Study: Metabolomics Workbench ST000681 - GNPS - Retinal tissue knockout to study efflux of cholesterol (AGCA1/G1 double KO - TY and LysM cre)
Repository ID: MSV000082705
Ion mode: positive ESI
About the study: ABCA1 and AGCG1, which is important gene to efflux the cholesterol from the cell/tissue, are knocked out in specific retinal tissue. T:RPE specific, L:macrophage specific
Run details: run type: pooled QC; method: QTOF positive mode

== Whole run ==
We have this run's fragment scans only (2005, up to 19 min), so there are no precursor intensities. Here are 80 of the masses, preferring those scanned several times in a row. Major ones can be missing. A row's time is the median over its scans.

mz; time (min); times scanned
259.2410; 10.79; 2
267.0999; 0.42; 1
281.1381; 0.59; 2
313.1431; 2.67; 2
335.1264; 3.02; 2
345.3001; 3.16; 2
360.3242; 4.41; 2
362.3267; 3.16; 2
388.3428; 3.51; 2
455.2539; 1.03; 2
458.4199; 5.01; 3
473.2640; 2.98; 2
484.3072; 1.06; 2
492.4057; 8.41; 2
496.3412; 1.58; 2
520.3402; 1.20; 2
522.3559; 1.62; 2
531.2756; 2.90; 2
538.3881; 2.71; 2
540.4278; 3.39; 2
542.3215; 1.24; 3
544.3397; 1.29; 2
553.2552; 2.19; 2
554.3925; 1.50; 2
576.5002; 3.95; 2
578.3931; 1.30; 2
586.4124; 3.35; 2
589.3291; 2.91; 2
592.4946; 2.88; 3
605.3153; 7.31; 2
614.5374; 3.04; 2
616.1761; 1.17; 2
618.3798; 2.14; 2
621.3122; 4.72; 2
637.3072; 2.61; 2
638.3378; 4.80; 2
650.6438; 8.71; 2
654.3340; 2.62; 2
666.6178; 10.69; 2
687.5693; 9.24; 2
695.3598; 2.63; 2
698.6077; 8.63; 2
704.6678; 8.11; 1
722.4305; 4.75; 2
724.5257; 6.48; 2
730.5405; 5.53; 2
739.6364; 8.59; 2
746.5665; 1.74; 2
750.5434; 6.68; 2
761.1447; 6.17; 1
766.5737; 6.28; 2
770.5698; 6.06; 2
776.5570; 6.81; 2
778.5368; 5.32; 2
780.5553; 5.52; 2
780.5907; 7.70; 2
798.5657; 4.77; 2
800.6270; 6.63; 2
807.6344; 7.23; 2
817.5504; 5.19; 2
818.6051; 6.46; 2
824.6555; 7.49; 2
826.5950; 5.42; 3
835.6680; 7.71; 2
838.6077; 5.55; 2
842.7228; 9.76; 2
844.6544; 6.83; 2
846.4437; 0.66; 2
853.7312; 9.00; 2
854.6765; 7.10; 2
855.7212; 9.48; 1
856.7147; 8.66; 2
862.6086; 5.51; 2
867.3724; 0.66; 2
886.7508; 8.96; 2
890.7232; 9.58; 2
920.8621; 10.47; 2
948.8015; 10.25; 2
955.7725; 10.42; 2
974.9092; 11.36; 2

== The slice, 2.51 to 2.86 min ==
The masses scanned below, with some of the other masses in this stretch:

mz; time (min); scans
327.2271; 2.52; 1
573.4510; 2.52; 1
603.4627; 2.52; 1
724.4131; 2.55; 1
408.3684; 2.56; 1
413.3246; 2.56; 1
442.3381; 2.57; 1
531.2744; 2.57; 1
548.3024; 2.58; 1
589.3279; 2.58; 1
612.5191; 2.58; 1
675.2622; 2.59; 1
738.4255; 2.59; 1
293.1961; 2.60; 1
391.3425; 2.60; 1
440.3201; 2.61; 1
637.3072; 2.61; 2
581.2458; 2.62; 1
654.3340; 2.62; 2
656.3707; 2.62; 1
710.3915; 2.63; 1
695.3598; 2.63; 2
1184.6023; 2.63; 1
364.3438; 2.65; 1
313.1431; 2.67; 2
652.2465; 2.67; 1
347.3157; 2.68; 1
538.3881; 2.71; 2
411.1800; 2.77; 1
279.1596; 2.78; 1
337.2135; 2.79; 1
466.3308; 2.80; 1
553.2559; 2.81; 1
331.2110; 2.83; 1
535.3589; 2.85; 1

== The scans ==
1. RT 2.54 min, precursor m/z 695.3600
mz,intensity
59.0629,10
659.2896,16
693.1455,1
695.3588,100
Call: Tentative composition C35H57N2O8P2+. This ion alone may not settle the call.

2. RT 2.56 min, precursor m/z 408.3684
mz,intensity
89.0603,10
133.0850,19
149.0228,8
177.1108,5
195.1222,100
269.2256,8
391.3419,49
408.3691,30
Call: [M+NH4]+ of C22H46O5; a weak lead is 2-[2-[2-(2-tetradecoxyethoxy)ethoxy]ethoxy]ethanol, CCCCCCCCCCCCCCOCCOCCOCCOCCO or something close to it. Likely class: Organooxygen compounds.
Fragment ions:
195.1222: C8H19O5+
391.3419: C22H47O5+ (loss of NH3)
408.3691: C22H50NO5+ precursor

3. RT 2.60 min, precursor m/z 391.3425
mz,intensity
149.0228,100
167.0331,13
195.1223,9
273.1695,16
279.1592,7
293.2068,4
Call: Comes out with scan 2, and the two masses fit one molecule, C22H46O5, as [M+NH4]+ there and [M+H]+ here. That would make the ion C22H47O5+.

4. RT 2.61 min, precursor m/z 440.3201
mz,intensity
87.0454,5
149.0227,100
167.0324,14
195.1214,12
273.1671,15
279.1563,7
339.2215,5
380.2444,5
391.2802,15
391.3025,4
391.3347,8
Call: Tentative composition C25H46NO3S+.
Fragment ions:
149.0227: C8H5O3+

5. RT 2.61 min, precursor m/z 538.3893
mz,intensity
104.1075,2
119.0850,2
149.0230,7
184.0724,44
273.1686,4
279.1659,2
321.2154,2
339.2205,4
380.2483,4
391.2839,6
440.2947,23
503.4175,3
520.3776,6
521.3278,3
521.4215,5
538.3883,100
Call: [M+H]+ of LPC 19:0, C27H56NO7P (rule-based lipid annotation).
Fragment ions:
104.1075: C5H14NO+
119.0850: C9H11+
149.0230: C8H5O3+
184.0724: C5H15NO4P+
391.2839: C24H39O4+
440.2947: C24H43NO4P+
520.3776: C27H55NO6P+ (loss of H2O)
538.3883: C27H57NO7P+ precursor

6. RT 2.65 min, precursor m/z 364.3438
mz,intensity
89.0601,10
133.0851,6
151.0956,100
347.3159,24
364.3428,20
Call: [M+NH4]+ of C20H42O4; probably 2-[2-(2-tetradecoxyethoxy)ethoxy]ethanol, CCCCCCCCCCCCCCOCCOCCOCCO or a near isomer. Likely class: Organooxygen compounds.
Fragment ions:
151.0956: C6H15O4+
347.3159: C20H43O4+ (loss of NH3)
364.3428: C20H46NO4+ precursor

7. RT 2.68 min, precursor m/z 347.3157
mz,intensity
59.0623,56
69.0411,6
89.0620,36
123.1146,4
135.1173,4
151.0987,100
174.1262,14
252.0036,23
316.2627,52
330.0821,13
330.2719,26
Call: Elutes with scan 6, and together they fit one molecule, C20H42O4, as [M+NH4]+ there and [M+H]+ here. So this ion is probably C20H43O4+.

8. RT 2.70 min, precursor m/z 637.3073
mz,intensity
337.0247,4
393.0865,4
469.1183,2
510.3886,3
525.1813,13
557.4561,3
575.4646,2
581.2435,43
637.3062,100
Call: Tentative composition C33H51O8P2+. This ion alone may not settle the call.
Fragment ions:
393.0865: C15H23O8P2+
469.1183: C21H27O8P2+ (loss of C12H24)
525.1813: C25H35O8P2+ (loss of C8H16)
581.2435: C29H43O8P2+ (loss of C4H8)
637.3062: C33H51O8P2+ precursor

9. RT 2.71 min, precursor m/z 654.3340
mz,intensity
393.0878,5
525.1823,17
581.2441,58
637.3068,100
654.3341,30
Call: [M+NH4]+ of C33H50O8P2; best candidate, uncertain: CC(C)(C)c1ccc(OP2(=O)OCC3(CO2)COP(=O)(Oc2ccc(C(C)(C)C)cc2C(C)(C)C)OC3)c(C(C)(C)C)c1.
Structure candidates for C33H50O8P2 [M+NH4]+, most likely first:
CC(C)(C)c1ccc(OP2(=O)OCC3(CO2)COP(=O)(Oc2ccc(C(C)(C)C)cc2C(C)(C)C)OC3)c(C(C)(C)C)c1: 0.63
not listed: 0.37
Fragment ions:
393.0878: C15H23O8P2+
525.1823: C25H35O8P2+ (loss of C8H19N)
581.2441: C29H43O8P2+ (loss of C4H11N)
637.3068: C33H51O8P2+ (loss of NH3)
654.3341: C33H54NO8P2+ precursor

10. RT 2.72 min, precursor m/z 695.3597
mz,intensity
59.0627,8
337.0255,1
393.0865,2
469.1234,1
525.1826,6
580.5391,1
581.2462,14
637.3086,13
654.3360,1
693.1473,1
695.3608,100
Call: Tentative composition C35H57N2O8P2+. This ion alone may not settle the call.
Fragment ions:
525.1826: C25H35O8P2+ (loss of C10H22N2)
581.2462: C32H41NO5P2+•
637.3086: C33H51O8P2+ (loss of C2H6N2)
695.3608: C35H57N2O8P2+ precursor

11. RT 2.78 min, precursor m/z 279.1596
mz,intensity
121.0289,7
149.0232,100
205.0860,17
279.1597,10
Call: [M+H]+ of C16H22O4; a weak lead is Dibutyl phthalate, CCCCOC(=O)c1ccccc1C(=O)OCCCC or something close to it.
Structure candidates for C16H22O4 [M+H]+, most likely first:
Dibutyl phthalate, CCCCOC(=O)c1ccccc1C(=O)OCCCC: 0.34
Octyl hydrogen phthalate, CCCCCCCCOC(=O)c1ccccc1C(=O)O: 0.09
Butyl isobutyl phthalate, CCCCOC(=O)c1ccccc1C(=O)OCC(C)C: 0.08
Diisobutyl phthalate, CC(C)COC(=O)c1ccccc1C(=O)OCC(C)C: 0.06
not listed: 0.43
Fragment ions:
121.0289: C7H5O2+ (loss of C9H18O2)
149.0232: C8H5O3+ (loss of C8H18O)
205.0860: C12H13O3+ (loss of C4H10O)
279.1597: C16H23O4+ precursor

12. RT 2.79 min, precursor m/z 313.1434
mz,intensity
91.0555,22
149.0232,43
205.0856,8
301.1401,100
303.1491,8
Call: Tentative composition C19H21O4+. A better scan would help confirm this. Much of the strong signal is not assigned to this ion.

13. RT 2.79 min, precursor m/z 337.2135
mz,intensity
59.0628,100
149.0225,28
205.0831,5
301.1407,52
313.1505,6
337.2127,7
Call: Likely metal adduct ion.

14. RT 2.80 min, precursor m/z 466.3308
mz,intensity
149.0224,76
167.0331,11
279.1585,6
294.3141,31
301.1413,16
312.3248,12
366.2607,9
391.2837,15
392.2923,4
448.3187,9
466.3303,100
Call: Ion C23H49NO6P+, likely [M+H]+ of C23H48NO6P; structure open.
Fragment ions:
149.0224: C8H5O3+
294.3141: C20H40N+ (loss of C3H9O6P)
312.3248: C20H42NO+ (loss of C3H7O5P)
392.2923: C20H43NO4P+ (loss of C3H6O2)
448.3187: C23H47NO5P+ (loss of H2O)
466.3303: C23H49NO6P+ precursor

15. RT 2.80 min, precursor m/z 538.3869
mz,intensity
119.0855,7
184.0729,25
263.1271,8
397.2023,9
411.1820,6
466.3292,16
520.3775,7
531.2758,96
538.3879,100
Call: Composition C27H57NO7P+; not identified further.

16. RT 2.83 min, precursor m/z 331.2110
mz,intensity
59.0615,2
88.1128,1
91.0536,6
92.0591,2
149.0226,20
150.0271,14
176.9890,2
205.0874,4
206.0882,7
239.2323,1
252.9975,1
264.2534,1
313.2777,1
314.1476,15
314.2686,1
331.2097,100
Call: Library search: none. No formula scored well. Fragments with one fitting formula: 91.0536 C7H7+, 88.1128 C5H14N+. Possible markers: 91.0536 (benzyl or tropylium).

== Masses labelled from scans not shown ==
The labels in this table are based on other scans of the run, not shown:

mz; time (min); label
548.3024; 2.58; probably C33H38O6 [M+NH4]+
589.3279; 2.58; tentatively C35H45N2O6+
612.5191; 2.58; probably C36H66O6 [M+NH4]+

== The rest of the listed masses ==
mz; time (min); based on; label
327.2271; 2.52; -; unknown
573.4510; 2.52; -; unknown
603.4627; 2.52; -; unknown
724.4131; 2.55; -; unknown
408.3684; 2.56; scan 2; tentatively 2-[2-[2-(2-tetradecoxyethoxy)ethoxy]ethoxy]ethanol or an isomer, C22H46O5 [M+NH4]+, usually a lab contaminant
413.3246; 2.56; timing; probably [M+Na]+ of the molecule that gives 408.3684 (C22H46O5), usually a lab contaminant
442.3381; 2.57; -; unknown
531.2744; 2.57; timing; probably [M+H]+ of the molecule that gives 548.3024 (C33H38O6)
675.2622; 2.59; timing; probably [M+K]+ of the molecule that gives 654.3340 (C33H50O8P2), usually a lab contaminant
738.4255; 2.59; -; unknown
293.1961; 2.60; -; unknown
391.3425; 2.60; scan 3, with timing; probably [M+H]+ of the molecule that gives 408.3684 (C22H46O5), usually a lab contaminant
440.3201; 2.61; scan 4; tentatively C25H46NO3S+
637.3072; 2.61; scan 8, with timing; probably [M+H]+ of the molecule that gives 654.3340 (C33H50O8P2), usually a lab contaminant
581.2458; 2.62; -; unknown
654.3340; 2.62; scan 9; tentatively CC(C)(C)c1ccc(OP2(=O)OCC3(CO2)COP(=O)(Oc2ccc(C(C)(C)C)cc2C(C)(C)C)OC3)c(C(C)(C)C)c1, C33H50O8P2 [M+NH4]+, usually a lab contaminant
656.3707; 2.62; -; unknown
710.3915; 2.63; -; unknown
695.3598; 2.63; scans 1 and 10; tentatively C35H57N2O8P2+
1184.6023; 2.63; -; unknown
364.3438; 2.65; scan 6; likely 2-[2-(2-tetradecoxyethoxy)ethoxy]ethanol or an isomer, C20H42O4 [M+NH4]+, usually a lab contaminant
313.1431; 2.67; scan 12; tentatively C19H21O4+ (the spectrum may be mixed)
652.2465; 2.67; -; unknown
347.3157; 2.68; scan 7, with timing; probably [M+H]+ of the molecule that gives 364.3438 (likely 2-[2-(2-tetradecoxyethoxy)ethoxy]ethanol or an isomer), usually a lab contaminant
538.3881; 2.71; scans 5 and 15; LPC 19:0, C27H56NO7P [M+H]+
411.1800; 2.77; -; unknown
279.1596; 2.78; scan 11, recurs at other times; tentatively Dibutyl phthalate or an isomer, C16H22O4 [M+H]+, usually a lab contaminant (perhaps background, or a peak's tail)
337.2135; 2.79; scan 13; probably a metal adduct ion
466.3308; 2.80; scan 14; probably C23H48NO6P [M+H]+
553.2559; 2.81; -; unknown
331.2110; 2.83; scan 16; unknown
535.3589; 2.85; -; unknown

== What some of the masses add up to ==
- At 2.56 min, 3 masses probably come from one molecule, tentatively 2-[2-[2-(2-tetradecoxyethoxy)ethoxy]ethoxy]ethanol or an isomer (C22H46O5), usually a lab contaminant: 408.3684 [M+NH4]+, 391.3425 [M+H]+ and 413.3246 [M+Na]+.
- At 2.58 min, 2 masses probably come from one molecule, C33H38O6: 548.3024 [M+NH4]+ and 531.2744 [M+H]+.
- At 2.62 min, 3 masses probably come from one molecule, tentatively CC(C)(C)c1ccc(OP2(=O)OCC3(CO2)COP(=O)(Oc2ccc(C(C)(C)C)cc2C(C)(C)C)OC3)c(C(C)(C)C)c1 (C33H50O8P2), usually a lab contaminant: 654.3340 [M+NH4]+, 637.3072 [M+H]+ and 675.2622 [M+K]+.
- At 2.65 min, 2 masses probably come from one molecule, likely 2-[2-(2-tetradecoxyethoxy)ethoxy]ethanol or an isomer (C20H42O4), usually a lab contaminant: 364.3438 [M+NH4]+ and 347.3157 [M+H]+.